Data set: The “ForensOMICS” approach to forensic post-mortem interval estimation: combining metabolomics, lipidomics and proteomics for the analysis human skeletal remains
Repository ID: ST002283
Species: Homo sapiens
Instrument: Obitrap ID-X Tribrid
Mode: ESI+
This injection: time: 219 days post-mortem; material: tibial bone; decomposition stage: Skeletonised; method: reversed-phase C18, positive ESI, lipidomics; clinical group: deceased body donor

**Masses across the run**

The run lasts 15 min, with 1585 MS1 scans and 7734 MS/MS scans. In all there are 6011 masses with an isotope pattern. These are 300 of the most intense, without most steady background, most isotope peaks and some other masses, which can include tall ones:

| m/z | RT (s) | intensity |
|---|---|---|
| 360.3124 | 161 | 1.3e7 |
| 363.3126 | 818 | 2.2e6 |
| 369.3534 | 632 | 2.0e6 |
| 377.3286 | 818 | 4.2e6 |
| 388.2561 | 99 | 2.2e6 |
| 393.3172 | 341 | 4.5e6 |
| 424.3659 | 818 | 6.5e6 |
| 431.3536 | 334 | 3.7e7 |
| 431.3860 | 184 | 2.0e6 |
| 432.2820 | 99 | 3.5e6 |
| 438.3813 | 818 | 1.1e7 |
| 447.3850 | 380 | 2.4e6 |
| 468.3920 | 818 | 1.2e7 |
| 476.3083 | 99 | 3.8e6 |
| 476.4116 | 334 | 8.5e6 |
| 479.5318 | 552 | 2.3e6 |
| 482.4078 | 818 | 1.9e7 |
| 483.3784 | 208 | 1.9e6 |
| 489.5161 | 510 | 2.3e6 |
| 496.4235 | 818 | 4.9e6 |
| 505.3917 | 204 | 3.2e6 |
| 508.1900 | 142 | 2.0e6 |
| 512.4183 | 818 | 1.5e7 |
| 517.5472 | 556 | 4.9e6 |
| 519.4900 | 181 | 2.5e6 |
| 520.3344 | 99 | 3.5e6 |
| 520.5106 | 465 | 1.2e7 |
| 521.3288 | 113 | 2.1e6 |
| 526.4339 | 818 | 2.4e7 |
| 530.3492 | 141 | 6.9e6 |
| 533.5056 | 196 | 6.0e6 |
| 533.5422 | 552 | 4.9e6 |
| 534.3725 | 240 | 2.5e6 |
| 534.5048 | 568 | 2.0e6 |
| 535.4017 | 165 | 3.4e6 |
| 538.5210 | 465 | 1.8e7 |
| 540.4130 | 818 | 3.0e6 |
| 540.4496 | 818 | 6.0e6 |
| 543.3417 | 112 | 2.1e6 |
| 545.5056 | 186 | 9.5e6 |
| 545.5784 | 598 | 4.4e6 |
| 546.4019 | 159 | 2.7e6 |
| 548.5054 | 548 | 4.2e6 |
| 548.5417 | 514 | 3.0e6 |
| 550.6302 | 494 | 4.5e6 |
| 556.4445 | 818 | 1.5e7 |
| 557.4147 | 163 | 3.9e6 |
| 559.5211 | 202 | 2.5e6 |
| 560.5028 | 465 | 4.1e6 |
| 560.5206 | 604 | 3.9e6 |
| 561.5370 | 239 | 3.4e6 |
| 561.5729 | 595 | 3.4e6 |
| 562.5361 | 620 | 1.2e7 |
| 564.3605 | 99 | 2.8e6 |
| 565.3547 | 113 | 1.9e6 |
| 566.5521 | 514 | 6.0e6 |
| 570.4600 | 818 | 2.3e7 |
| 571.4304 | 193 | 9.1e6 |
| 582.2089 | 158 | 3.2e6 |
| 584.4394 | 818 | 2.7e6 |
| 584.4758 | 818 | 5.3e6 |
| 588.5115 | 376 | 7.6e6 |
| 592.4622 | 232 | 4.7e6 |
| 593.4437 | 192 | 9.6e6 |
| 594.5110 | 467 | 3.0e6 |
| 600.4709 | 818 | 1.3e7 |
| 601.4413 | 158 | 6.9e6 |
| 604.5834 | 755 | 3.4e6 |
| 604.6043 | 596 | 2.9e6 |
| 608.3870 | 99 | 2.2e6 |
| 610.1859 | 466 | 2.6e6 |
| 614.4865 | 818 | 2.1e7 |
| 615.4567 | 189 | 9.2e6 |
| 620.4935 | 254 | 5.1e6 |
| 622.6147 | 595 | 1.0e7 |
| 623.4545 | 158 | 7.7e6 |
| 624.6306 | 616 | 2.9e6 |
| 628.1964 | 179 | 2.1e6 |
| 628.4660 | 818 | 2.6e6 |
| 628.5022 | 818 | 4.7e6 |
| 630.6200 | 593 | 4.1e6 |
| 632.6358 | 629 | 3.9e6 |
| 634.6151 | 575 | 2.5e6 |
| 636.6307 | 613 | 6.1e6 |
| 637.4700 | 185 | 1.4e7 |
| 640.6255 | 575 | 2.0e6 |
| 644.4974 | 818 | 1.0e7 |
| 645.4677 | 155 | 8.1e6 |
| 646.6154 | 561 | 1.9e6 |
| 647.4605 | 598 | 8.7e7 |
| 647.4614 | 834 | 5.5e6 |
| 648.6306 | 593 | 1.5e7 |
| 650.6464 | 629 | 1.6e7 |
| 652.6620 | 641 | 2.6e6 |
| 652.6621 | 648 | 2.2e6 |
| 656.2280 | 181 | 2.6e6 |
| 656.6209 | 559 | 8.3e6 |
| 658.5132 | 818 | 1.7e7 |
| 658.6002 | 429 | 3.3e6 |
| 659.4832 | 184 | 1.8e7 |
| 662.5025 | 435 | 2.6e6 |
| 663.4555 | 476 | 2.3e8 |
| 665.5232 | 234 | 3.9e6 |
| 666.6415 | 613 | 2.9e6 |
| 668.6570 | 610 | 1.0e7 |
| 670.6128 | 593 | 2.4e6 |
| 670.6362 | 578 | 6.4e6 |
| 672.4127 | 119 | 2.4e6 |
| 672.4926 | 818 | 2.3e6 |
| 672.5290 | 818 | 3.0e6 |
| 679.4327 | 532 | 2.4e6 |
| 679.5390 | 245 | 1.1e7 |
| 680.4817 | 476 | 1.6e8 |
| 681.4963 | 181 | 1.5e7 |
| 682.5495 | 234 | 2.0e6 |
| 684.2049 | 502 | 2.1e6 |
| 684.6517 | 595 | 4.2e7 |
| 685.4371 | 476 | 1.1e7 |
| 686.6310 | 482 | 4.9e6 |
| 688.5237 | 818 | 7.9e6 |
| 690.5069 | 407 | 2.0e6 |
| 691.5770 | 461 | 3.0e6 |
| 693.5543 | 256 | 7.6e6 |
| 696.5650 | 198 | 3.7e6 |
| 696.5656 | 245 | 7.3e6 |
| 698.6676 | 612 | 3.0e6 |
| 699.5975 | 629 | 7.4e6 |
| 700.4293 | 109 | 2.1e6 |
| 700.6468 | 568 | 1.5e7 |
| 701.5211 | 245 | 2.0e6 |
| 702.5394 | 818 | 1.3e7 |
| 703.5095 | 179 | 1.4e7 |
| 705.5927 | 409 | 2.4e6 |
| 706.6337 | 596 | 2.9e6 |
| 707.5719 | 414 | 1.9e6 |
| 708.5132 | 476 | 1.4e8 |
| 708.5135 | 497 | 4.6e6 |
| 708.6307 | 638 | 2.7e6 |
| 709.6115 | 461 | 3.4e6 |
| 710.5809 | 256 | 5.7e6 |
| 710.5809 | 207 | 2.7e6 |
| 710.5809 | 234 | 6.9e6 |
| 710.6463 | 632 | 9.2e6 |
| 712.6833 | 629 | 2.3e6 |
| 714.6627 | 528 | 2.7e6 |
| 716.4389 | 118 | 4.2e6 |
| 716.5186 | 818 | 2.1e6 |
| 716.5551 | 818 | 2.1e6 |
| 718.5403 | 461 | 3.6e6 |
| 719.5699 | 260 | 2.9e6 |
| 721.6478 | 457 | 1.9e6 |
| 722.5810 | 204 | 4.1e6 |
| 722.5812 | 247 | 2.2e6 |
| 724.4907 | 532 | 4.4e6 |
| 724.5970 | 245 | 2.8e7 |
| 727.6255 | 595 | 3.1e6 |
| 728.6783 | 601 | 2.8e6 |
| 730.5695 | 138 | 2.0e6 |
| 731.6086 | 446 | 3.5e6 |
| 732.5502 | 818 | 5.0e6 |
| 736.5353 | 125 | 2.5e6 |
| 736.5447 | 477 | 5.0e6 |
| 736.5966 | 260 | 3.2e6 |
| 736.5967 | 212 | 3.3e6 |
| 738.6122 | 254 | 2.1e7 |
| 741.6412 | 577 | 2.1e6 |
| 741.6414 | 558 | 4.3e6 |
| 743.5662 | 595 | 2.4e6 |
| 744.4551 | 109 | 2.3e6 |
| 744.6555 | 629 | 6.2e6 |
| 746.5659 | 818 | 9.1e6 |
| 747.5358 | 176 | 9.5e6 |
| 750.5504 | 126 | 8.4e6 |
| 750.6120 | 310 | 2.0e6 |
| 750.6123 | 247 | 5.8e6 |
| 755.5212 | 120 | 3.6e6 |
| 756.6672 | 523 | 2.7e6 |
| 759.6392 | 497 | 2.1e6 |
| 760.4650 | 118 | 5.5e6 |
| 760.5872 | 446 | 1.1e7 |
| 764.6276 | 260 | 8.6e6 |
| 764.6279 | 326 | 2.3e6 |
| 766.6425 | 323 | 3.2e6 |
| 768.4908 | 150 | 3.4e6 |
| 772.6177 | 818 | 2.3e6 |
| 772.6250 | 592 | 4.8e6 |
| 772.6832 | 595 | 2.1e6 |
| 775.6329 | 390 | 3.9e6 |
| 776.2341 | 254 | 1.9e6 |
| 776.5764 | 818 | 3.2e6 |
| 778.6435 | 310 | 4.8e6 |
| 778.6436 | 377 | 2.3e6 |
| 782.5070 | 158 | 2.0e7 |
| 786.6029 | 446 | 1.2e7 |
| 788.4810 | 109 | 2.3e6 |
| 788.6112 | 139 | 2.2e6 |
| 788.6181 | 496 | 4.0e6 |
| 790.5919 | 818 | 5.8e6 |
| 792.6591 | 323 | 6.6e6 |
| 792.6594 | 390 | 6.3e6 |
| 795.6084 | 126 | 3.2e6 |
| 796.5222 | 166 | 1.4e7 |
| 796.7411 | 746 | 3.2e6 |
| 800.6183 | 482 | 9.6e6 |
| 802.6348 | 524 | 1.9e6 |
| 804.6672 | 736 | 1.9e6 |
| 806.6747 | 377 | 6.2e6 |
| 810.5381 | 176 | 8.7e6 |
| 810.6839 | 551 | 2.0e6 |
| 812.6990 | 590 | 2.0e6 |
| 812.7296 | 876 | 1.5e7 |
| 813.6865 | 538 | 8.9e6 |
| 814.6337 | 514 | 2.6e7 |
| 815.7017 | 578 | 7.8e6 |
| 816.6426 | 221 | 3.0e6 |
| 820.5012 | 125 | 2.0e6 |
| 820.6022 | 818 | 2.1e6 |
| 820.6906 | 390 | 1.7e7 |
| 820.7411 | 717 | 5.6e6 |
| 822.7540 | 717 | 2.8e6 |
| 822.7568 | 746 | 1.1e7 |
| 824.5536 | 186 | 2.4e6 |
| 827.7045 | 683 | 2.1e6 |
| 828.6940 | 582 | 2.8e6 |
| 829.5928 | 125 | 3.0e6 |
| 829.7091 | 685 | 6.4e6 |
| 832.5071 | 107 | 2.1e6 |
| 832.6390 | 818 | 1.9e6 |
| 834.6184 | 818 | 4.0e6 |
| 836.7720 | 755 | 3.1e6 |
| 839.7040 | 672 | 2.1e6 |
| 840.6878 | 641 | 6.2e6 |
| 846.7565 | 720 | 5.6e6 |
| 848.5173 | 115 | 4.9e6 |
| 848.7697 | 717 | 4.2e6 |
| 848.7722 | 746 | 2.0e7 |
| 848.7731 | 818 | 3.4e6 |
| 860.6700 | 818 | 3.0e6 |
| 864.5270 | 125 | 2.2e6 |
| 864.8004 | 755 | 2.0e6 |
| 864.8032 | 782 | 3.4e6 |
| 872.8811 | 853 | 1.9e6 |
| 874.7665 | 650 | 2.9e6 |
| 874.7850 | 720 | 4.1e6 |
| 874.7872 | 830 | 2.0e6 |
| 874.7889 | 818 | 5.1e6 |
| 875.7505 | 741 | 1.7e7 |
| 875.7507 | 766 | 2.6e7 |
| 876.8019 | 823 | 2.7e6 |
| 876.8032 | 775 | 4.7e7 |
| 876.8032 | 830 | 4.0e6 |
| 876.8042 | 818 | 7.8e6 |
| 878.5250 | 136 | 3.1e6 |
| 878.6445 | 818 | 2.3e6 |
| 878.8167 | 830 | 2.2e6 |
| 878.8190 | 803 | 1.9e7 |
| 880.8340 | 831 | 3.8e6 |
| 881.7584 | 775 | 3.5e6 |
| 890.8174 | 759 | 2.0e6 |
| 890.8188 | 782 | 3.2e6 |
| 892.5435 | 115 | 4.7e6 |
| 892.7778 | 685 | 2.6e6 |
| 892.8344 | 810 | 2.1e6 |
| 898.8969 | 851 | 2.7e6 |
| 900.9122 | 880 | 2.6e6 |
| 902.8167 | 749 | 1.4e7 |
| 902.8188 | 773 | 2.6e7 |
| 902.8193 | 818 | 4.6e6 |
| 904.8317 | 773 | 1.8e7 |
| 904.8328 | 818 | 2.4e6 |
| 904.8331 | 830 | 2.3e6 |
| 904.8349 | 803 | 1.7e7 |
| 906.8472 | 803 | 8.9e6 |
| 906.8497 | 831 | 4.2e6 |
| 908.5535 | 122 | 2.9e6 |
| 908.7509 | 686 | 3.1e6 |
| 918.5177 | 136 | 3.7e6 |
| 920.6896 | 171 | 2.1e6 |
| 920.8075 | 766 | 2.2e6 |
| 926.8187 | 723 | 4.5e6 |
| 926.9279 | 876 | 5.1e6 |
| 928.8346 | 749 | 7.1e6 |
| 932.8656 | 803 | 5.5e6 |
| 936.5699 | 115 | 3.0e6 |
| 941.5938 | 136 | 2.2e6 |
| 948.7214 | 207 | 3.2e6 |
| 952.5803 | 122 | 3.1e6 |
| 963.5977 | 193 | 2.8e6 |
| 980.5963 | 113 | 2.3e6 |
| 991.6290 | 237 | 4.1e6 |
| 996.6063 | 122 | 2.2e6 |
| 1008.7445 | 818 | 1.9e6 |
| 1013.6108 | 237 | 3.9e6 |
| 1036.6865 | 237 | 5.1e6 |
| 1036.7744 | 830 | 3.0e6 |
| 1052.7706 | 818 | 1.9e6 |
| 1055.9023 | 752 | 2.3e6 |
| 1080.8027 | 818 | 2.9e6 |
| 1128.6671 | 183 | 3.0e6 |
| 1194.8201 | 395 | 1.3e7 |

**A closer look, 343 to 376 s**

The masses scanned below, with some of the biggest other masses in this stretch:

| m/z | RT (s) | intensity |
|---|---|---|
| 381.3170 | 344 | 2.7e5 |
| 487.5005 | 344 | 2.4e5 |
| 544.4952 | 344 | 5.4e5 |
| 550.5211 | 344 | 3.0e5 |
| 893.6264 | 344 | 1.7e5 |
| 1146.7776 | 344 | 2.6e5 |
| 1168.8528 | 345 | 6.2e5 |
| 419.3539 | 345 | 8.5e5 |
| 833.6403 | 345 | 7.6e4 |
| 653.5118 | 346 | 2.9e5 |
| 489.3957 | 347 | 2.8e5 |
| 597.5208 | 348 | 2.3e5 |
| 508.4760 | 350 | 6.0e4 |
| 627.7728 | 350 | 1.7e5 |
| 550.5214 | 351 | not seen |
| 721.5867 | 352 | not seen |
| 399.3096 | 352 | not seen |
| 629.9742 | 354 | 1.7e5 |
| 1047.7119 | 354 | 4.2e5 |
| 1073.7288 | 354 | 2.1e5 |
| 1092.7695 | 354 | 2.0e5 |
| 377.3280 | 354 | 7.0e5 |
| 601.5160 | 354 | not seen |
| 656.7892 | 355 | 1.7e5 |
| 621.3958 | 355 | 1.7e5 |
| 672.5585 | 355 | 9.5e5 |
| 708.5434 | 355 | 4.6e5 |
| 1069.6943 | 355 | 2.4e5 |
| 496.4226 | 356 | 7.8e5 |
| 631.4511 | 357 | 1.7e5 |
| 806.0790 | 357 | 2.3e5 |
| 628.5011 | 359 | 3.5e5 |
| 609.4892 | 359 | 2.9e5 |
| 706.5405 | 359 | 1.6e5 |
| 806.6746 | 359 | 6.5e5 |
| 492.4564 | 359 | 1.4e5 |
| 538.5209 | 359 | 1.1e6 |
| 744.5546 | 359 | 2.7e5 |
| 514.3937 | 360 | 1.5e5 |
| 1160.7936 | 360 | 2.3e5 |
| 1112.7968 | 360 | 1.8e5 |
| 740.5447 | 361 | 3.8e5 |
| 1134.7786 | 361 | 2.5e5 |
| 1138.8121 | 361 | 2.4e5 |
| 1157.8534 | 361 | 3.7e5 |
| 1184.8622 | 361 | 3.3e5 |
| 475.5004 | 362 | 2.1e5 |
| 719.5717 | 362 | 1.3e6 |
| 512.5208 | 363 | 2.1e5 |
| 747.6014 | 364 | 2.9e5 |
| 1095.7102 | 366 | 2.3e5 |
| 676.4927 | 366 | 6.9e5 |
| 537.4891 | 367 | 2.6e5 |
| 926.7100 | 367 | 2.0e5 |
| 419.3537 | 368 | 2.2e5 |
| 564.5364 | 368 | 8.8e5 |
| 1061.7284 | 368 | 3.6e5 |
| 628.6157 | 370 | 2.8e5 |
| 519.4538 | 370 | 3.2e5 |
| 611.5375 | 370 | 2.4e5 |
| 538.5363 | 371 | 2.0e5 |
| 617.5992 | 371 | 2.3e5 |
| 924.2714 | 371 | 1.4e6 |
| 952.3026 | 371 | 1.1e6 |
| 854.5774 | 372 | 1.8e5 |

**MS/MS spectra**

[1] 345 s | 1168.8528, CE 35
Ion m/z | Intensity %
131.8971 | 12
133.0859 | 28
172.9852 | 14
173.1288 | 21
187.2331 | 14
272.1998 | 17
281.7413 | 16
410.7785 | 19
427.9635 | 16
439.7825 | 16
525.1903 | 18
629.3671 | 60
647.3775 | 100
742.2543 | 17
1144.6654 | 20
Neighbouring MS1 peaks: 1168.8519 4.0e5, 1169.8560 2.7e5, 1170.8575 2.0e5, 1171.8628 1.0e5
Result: Low-mass fragments fit 173.1288 C8H17N2O2+. No confident formula. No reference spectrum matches.

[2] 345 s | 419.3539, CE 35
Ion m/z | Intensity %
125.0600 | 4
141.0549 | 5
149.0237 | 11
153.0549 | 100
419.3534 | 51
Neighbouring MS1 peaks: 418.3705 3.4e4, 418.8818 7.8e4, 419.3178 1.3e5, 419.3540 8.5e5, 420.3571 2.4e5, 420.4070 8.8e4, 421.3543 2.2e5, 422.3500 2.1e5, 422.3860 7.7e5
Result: Likely formula C27H46O3 ([M+H]+, ion C27H47O3+).
Candidates for C27H46O3 [M+H]+, with the chance of each:
CCCCCCCCCCCCCCCCCCCCC1=CC(=O)C=C(OC)C1=O (in silico) (8%)
COc1c(O)cc(O)cc1CCC(C)CCCC(C)CCCC(C)CCC=C(C)C (4%)
not listed (88%)
Peak formulas, by exact mass:
125.0600 = C7H9O2+
141.0549 = C7H9O3+
153.0549 = C8H9O3+
419.3534 = C27H47O3+ (precursor)

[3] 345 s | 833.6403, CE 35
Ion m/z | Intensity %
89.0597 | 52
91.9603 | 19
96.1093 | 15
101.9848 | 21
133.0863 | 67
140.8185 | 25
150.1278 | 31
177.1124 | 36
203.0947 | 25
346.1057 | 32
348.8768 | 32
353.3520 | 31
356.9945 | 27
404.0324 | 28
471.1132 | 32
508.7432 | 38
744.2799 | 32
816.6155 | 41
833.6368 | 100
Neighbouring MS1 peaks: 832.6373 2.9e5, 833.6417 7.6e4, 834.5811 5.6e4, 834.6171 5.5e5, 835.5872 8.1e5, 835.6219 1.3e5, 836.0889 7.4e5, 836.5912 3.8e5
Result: Low-mass fragments fit 150.1278 C10H16N+, 89.0597 C4H9O2+. Often a marker: 89.0597 (polyethylene glycol unit); isomers are possible. No confident formula. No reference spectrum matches.

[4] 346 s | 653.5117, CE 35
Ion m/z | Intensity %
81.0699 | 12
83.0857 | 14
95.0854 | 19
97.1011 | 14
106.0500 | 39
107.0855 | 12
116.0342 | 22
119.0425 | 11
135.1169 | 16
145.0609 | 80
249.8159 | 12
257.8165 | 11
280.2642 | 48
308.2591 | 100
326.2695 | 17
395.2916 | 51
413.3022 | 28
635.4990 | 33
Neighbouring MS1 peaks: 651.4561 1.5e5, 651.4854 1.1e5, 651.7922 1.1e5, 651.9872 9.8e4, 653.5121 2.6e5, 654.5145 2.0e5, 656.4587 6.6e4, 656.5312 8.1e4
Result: Likely formula C37H68N2O7 ([M+H]+, ion C37H69N2O7+). Class: Carboxylic acids and derivatives.
Candidates for C37H68N2O7 [M+H]+, with the chance of each:
CC(C)CCCCCCCC=CCCC(=O)OC(CCCCCCCCCCCC(C)C)CC(=O)NCC(=O)NC(CO)C(=O)O (28%)
CCCCCC=CCCCCCCCC(=O)OC(CCCCCCCC)CCCCCCCC(=O)NCC(=O)NC(CO)C(=O)O (16%)
not listed (56%)
Peak formulas, by exact mass:
81.0699 = C6H9+
83.0857 = C6H11+
95.0854 = C7H11+
97.1011 = C7H13+
106.0500 = C3H8NO3+
107.0855 = C8H11+
116.0342 = C4H6NO3+
135.1169 = C10H15+
145.0609 = C5H9N2O3+
280.2642 = C18H34NO+
308.2591 = C19H34NO2+
326.2695 = C19H36NO3+
395.2916 = C22H39N2O4+
413.3022 = C22H41N2O5+
635.4990 = C37H67N2O6+ (H2O lost)

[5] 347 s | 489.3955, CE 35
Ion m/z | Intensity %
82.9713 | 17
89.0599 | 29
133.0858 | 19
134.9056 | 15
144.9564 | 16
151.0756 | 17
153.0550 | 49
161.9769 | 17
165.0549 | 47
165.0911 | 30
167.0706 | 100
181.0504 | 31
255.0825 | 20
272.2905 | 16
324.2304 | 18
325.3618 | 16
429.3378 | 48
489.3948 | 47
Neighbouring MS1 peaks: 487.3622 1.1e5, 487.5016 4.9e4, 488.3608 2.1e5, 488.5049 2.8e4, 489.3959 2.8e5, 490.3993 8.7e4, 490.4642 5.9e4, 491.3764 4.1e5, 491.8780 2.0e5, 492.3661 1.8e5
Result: Low-mass fragments fit 167.0706 C9H11O3+, 153.0550 C8H9O3+, 151.0756 C9H11O2+, 89.0599 C4H9O2+. Often a marker: 89.0599 (polyethylene glycol unit); isomers are possible. No confident formula. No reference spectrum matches.

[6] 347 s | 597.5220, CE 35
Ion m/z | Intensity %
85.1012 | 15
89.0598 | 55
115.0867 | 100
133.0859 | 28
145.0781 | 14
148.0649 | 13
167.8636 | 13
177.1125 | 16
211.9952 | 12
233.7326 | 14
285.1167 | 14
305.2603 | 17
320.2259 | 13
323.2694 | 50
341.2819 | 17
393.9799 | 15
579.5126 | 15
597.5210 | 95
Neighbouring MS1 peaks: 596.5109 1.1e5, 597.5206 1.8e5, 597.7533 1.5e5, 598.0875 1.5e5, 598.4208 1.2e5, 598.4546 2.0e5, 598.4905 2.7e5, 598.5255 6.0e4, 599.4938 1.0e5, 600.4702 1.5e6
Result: Tentatively CCCCCCCCCCCCCCCC(=O)OC(CCCCCC)CCCCCCC(=O)NC(CCCN)C(=O)O or a related isomer (C35H68N2O5, [M+H]+). Class: Carboxylic acids and derivatives. The spectrum may be mixed.
Candidates for C35H68N2O5 [M+H]+, with the chance of each:
CCCCCCCCCCCCCCCC(=O)OC(CCCCCC)CCCCCCC(=O)NC(CCCN)C(=O)O (42%)
CCCCCCCCCCCCCCCC(=O)OC(CCCCCCCCCCC)CC(=O)NC(CCCN)C(=O)O (in silico) (7%)
not listed (51%)
Peak formulas, by exact mass:
85.1012 = C6H13+
115.0867 = C5H11N2O+
323.2694 = C19H35N2O2+
597.5210 = C35H69N2O5+ (precursor)

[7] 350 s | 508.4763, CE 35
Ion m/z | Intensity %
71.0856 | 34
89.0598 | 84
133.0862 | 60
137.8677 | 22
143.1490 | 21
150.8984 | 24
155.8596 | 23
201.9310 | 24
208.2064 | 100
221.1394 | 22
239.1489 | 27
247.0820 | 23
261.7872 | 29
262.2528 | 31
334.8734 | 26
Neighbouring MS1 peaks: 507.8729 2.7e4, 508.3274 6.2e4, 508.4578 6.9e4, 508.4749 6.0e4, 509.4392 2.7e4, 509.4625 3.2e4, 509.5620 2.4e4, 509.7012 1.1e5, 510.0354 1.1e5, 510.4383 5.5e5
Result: Low-mass fragments fit 89.0598 C4H9O2+, 71.0856 C5H11+. Often a marker: 89.0598 (polyethylene glycol unit); isomers are possible. No confident formula. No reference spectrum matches. The spectrum may be mixed.

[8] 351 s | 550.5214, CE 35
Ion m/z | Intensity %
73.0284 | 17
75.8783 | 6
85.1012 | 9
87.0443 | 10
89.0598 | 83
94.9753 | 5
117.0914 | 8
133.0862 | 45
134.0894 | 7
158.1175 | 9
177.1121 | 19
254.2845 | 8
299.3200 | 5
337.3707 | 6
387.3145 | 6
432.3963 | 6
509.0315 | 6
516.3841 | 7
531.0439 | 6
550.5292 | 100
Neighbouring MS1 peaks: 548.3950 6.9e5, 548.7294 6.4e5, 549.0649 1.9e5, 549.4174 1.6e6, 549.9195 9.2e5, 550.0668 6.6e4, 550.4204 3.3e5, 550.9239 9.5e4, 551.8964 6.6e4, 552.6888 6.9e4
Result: Low-mass fragments fit 158.1175 C8H16NO2+, 117.0914 C6H13O2+, 89.0598 C4H9O2+, 87.0443 C4H7O2+, 85.1012 C6H13+, 73.0284 C3H5O2+. Often a marker: 89.0598 (polyethylene glycol unit); isomers are possible. No confident formula. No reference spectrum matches.

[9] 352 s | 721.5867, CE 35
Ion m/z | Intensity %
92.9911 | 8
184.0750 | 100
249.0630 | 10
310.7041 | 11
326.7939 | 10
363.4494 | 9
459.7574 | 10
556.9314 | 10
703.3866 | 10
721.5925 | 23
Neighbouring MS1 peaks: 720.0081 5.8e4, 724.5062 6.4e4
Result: Ion formula probably C39H82N2O7P+.
Peak formulas, by exact mass:
184.0750 = C12H10NO+
249.0630 = C8H14N2O5P+
721.5925 = C39H82N2O7P+ (precursor)

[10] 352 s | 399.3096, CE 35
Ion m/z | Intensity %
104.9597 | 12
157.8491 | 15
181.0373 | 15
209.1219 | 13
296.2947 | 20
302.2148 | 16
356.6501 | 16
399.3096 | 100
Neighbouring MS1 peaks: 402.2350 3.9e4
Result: Ion formula probably C21H44NaO5+. Another ion of the same compound would help confirm this.

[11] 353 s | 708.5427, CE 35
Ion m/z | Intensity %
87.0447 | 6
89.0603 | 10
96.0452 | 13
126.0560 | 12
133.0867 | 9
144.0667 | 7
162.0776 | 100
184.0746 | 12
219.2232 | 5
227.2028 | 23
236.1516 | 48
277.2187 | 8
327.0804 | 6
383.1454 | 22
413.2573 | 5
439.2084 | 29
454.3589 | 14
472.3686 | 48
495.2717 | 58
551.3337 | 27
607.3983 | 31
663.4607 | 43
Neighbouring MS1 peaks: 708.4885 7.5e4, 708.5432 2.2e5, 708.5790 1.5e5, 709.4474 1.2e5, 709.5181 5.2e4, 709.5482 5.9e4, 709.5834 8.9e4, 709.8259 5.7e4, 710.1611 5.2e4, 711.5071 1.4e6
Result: Likely formula C41H73NO8 ([M+H]+, ion C41H74NO8+). The spectrum may be mixed.

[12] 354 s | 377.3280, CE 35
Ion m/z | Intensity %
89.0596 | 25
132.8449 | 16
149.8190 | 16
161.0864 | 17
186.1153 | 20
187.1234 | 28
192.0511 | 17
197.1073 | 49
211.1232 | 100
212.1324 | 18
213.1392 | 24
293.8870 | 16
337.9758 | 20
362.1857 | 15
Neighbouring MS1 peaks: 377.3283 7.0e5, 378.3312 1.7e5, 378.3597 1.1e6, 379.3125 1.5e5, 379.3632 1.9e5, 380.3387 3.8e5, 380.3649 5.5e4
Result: Ion formula probably C21H45O5+. A better scan would help confirm this. Much of the strong signal is not assigned to this ion.

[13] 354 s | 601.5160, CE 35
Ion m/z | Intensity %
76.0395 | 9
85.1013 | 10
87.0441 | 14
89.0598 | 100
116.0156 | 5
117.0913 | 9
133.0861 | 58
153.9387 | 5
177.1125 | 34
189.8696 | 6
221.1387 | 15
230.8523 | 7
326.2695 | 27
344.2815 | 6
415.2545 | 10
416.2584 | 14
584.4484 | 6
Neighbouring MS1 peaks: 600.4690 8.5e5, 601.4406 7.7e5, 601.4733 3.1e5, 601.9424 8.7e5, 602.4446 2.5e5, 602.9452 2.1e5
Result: Low-mass fragments fit 117.0913 C6H13O2+, 89.0598 C4H9O2+, 87.0441 C4H7O2+, 85.1013 C6H13+, 76.0395 C2H6NO2+. Often a marker: 89.0598 (polyethylene glycol unit); isomers are possible. No confident formula. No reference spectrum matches.

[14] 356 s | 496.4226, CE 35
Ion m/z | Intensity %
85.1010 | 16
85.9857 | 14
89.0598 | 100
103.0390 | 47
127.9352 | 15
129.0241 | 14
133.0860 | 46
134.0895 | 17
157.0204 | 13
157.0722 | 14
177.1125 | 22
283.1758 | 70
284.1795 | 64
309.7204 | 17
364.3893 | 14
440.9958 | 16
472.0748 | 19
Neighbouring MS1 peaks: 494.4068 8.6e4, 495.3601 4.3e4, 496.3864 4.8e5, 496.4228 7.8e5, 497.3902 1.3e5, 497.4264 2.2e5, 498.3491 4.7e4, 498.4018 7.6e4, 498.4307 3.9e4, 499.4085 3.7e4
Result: Ion formula probably C26H58NO7+. The call may need more than this one scan.
Candidates for C26H54O7 [M+NH4]+, with the chance of each:
3,6,9,12,15,18-Hexaoxadotriacontan-1-ol, CCCCCCCCCCCCCCOCCOCCOCCOCCOCCOCCO (24%)
not listed (76%)
Peak formulas, by exact mass:
85.1010 = C6H13+
103.0390 = C4H7O3+
283.1758 = C12H27O7+

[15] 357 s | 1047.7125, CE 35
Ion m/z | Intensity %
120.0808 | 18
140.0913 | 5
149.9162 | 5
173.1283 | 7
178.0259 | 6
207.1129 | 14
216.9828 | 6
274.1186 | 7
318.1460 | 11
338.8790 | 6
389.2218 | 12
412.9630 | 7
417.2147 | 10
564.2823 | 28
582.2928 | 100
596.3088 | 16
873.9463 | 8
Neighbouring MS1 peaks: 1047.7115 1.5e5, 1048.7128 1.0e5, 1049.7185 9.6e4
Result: Low-mass fragments fit 173.1283 C8H17N2O2+, 120.0808 C8H10N+. Often a marker: 120.0808 (phenylalanine immonium); isomers are possible. No confident formula. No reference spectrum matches.

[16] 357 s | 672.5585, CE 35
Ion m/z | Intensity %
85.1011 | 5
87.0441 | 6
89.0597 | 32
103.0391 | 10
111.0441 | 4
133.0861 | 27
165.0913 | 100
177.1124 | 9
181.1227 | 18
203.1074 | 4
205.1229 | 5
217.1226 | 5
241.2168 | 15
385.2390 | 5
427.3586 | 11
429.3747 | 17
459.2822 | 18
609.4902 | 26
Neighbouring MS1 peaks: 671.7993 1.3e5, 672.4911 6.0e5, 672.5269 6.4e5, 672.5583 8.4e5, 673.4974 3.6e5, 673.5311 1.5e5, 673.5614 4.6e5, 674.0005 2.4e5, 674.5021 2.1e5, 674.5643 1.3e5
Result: Low-mass fragments fit 165.0913 C10H13O2+, 103.0391 C4H7O3+, 89.0597 C4H9O2+, 87.0441 C4H7O2+. Often a marker: 89.0597 (polyethylene glycol unit); isomers are possible. No confident formula. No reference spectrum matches. The spectrum may be mixed.

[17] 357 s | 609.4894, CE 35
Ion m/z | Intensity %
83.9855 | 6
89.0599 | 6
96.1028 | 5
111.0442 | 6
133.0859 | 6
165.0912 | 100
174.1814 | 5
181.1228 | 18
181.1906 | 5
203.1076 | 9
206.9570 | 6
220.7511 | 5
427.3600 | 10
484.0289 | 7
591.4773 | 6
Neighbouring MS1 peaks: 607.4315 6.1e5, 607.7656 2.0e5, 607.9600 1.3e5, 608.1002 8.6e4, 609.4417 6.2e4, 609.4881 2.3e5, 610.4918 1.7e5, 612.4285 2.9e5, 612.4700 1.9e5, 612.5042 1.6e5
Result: Ion formula C40H65O4+; adduct and structure open.
Peak formulas, by exact mass:
111.0442 = C6H7O2+
165.0912 = C10H13O2+
181.1228 = C11H17O2+
203.1076 = C13H15O2+
591.4773 = C40H63O3+ (H2O lost)

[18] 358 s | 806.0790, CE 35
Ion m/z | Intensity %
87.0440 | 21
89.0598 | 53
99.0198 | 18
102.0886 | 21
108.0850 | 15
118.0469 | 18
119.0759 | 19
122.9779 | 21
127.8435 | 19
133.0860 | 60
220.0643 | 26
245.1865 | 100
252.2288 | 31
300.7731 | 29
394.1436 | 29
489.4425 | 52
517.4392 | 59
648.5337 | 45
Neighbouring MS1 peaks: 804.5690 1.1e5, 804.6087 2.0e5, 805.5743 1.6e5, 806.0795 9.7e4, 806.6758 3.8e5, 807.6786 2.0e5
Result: Low-mass fragments fit 89.0598 C4H9O2+, 87.0440 C4H7O2+. Often a marker: 89.0598 (polyethylene glycol unit); isomers are possible. No confident formula. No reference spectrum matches. The spectrum may be mixed.

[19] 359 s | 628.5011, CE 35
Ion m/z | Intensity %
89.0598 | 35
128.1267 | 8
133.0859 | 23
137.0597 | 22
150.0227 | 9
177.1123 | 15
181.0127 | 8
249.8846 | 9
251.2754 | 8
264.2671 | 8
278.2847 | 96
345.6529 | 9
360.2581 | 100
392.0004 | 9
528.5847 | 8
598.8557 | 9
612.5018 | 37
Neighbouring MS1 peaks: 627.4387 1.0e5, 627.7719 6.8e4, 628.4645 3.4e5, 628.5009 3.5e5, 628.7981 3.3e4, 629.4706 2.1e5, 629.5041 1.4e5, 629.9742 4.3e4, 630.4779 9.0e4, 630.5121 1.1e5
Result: Ion formula probably C32H70NO10+. The call may need more than this one scan. The spectrum may be mixed.
Peak formulas, by exact mass:
89.0598 = C4H9O2+
137.0597 = C8H9O2+
177.1123 = C8H17O4+
278.2847 = C19H36N+

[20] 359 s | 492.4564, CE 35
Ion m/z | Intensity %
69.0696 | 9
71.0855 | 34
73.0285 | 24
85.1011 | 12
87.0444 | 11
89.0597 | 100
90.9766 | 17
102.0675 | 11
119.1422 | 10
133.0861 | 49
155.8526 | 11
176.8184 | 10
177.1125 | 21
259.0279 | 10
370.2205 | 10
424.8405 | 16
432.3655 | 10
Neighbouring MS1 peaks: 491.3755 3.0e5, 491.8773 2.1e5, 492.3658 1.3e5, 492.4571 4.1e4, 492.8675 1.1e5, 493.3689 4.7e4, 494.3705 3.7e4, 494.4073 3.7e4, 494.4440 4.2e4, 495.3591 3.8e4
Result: Low-mass fragments fit 89.0597 C4H9O2+, 87.0444 C4H7O2+, 85.1011 C6H13+, 73.0285 C3H5O2+, 71.0855 C5H11+, 69.0696 C5H9+. Often a marker: 89.0597 (polyethylene glycol unit); isomers are possible. No confident formula. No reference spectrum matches. The spectrum may be mixed.

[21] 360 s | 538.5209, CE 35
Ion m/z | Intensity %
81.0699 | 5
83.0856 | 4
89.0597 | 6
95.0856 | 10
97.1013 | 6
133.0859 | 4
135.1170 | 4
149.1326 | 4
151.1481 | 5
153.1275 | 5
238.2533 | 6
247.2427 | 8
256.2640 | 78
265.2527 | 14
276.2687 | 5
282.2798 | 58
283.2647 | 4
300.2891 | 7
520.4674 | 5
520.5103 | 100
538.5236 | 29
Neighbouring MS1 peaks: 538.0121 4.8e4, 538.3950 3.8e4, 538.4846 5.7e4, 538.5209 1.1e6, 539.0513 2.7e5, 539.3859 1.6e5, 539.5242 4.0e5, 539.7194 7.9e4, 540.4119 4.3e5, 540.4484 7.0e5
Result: Likely formula C34H67NO3 ([M+H]+, ion C34H68NO3+). Class: Sphingolipids.
Candidates for C34H67NO3 [M+H]+, with the chance of each:
N-palmitoyl-3-ketodihydrosphingosine, CCCCCCCCCCCCCCCC(=O)NC(CO)C(=O)CCCCCCCCCCCCCCC (12%)
not listed (88%)
Peak formulas, by exact mass:
81.0699 = C6H9+
83.0856 = C6H11+
95.0856 = C7H11+
97.1013 = C7H13+
135.1170 = C10H15+
149.1326 = C11H17+
151.1481 = C11H19+
153.1275 = C10H17O+
238.2533 = C16H32N+
247.2427 = C18H31+
256.2640 = C16H34NO+
265.2527 = C18H33O+
276.2687 = C19H34N+
282.2798 = C18H36NO+
300.2891 = C18H38NO2+
520.5103 = C34H66NO2+ (H2O lost)
538.5236 = C34H68NO3+ (precursor)

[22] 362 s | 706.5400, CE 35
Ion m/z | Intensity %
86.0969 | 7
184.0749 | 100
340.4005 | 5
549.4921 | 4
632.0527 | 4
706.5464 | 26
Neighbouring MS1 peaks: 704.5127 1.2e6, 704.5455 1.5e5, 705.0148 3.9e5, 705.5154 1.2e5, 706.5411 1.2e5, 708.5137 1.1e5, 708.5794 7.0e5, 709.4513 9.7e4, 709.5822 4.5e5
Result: Likely formula C38H76NO8P ([M+H]+, ion C38H77NO8P+). Class: Glycerophospholipids. A better scan would help confirm this.
Peak formulas, by exact mass:
86.0969 = C5H12N+
184.0749 = C12H10NO+
706.5464 = C38H77NO8P+ (precursor)

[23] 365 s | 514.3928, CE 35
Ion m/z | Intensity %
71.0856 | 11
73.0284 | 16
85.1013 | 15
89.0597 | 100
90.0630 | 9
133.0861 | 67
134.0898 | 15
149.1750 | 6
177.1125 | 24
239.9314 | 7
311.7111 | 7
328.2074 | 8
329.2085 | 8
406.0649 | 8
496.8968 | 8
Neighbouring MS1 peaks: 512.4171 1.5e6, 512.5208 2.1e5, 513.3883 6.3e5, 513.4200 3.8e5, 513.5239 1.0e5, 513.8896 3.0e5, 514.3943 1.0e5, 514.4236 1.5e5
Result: Low-mass fragments fit 89.0597 C4H9O2+, 85.1013 C6H13+, 73.0284 C3H5O2+, 71.0856 C5H11+. Often a marker: 89.0597 (polyethylene glycol unit); isomers are possible. No confident formula. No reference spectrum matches. The spectrum may be mixed.

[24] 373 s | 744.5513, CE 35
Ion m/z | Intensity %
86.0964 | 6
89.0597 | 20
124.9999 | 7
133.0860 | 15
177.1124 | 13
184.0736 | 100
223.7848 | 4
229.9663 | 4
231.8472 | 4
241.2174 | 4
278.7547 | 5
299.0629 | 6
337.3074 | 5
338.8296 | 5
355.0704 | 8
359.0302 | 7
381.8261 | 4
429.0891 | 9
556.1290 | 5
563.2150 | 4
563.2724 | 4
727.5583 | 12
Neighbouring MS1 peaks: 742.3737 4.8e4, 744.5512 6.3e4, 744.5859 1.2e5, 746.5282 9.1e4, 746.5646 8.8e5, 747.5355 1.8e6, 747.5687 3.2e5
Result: Low-mass fragments fit 89.0597 C4H9O2+, 86.0964 C5H12N+. Often a marker: 89.0597 (polyethylene glycol unit); isomers are possible. No confident formula. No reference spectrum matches. The spectrum may be mixed.

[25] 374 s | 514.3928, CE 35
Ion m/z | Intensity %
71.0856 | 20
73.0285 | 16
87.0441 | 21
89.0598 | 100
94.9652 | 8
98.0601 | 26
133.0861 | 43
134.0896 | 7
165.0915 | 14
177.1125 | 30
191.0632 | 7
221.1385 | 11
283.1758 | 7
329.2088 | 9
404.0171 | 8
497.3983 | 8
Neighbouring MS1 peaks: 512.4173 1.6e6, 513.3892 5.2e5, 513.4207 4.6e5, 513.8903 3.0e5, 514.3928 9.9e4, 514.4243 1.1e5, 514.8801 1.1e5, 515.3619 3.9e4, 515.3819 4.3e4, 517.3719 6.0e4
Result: Low-mass fragments fit 165.0915 C10H13O2+, 98.0601 C5H8NO+, 89.0598 C4H9O2+, 87.0441 C4H7O2+, 73.0285 C3H5O2+, 71.0856 C5H11+. Often a marker: 89.0598 (polyethylene glycol unit); isomers are possible. No confident formula. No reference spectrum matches. The spectrum may be mixed.

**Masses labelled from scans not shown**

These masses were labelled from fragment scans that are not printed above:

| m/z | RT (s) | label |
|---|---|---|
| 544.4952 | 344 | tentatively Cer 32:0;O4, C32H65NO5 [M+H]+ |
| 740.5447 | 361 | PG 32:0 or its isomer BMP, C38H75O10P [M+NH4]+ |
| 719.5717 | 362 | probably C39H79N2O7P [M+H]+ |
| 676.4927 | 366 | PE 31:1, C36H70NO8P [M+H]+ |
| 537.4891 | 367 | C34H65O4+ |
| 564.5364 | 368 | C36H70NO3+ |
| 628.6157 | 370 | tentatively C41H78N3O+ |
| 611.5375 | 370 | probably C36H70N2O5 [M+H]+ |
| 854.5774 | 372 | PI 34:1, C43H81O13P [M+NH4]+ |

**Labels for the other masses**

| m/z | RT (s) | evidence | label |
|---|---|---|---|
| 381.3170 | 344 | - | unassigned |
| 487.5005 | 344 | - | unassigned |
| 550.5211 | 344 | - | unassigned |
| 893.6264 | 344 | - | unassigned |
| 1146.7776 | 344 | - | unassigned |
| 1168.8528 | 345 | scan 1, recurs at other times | unassigned (perhaps background, or a peak's tail) |
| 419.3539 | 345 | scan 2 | probably C27H46O3 [M+H]+ |
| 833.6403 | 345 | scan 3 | unassigned |
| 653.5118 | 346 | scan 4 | probably C37H68N2O7 [M+H]+ |
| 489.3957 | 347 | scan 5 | unassigned |
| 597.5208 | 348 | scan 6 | tentatively CCCCCCCCCCCCCCCC(=O)OC(CCCCCC)CCCCCCC(=O)NC(CCCN)C(=O)O or an isomer, C35H68N2O5 [M+H]+ (the spectrum may be mixed) |
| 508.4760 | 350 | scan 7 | unassigned |
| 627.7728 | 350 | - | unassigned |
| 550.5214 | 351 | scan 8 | unassigned |
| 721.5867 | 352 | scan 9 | tentatively C39H82N2O7P+ (not in the survey scan, so doubtful) |
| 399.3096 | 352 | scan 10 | tentatively C21H44NaO5+ (not in the survey scan, so doubtful) |
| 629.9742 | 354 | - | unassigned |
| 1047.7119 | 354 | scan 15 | unassigned |
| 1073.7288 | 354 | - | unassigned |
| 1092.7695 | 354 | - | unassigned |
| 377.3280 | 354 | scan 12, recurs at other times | tentatively C21H45O5+ (the spectrum may be mixed) (perhaps background, or a peak's tail) |
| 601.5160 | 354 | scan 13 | unassigned |
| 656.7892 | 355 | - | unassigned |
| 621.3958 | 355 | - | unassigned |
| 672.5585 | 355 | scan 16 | unassigned |
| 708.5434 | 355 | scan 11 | probably C41H73NO8 [M+H]+ (the spectrum may be mixed) |
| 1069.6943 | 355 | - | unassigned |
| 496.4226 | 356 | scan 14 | tentatively C26H58NO7+ |
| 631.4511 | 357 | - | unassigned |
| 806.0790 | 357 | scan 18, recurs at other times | unassigned (perhaps background, or a peak's tail) |
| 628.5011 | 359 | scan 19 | tentatively C32H70NO10+ (the spectrum may be mixed) |
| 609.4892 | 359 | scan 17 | C40H65O4+ |
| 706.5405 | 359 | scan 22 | probably C38H76NO8P [M+H]+ |
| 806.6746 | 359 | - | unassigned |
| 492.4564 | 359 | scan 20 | unassigned |
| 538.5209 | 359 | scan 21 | probably C34H67NO3 [M+H]+ |
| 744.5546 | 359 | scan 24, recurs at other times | unassigned (perhaps background, or a peak's tail) |
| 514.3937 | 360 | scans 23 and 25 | unassigned |
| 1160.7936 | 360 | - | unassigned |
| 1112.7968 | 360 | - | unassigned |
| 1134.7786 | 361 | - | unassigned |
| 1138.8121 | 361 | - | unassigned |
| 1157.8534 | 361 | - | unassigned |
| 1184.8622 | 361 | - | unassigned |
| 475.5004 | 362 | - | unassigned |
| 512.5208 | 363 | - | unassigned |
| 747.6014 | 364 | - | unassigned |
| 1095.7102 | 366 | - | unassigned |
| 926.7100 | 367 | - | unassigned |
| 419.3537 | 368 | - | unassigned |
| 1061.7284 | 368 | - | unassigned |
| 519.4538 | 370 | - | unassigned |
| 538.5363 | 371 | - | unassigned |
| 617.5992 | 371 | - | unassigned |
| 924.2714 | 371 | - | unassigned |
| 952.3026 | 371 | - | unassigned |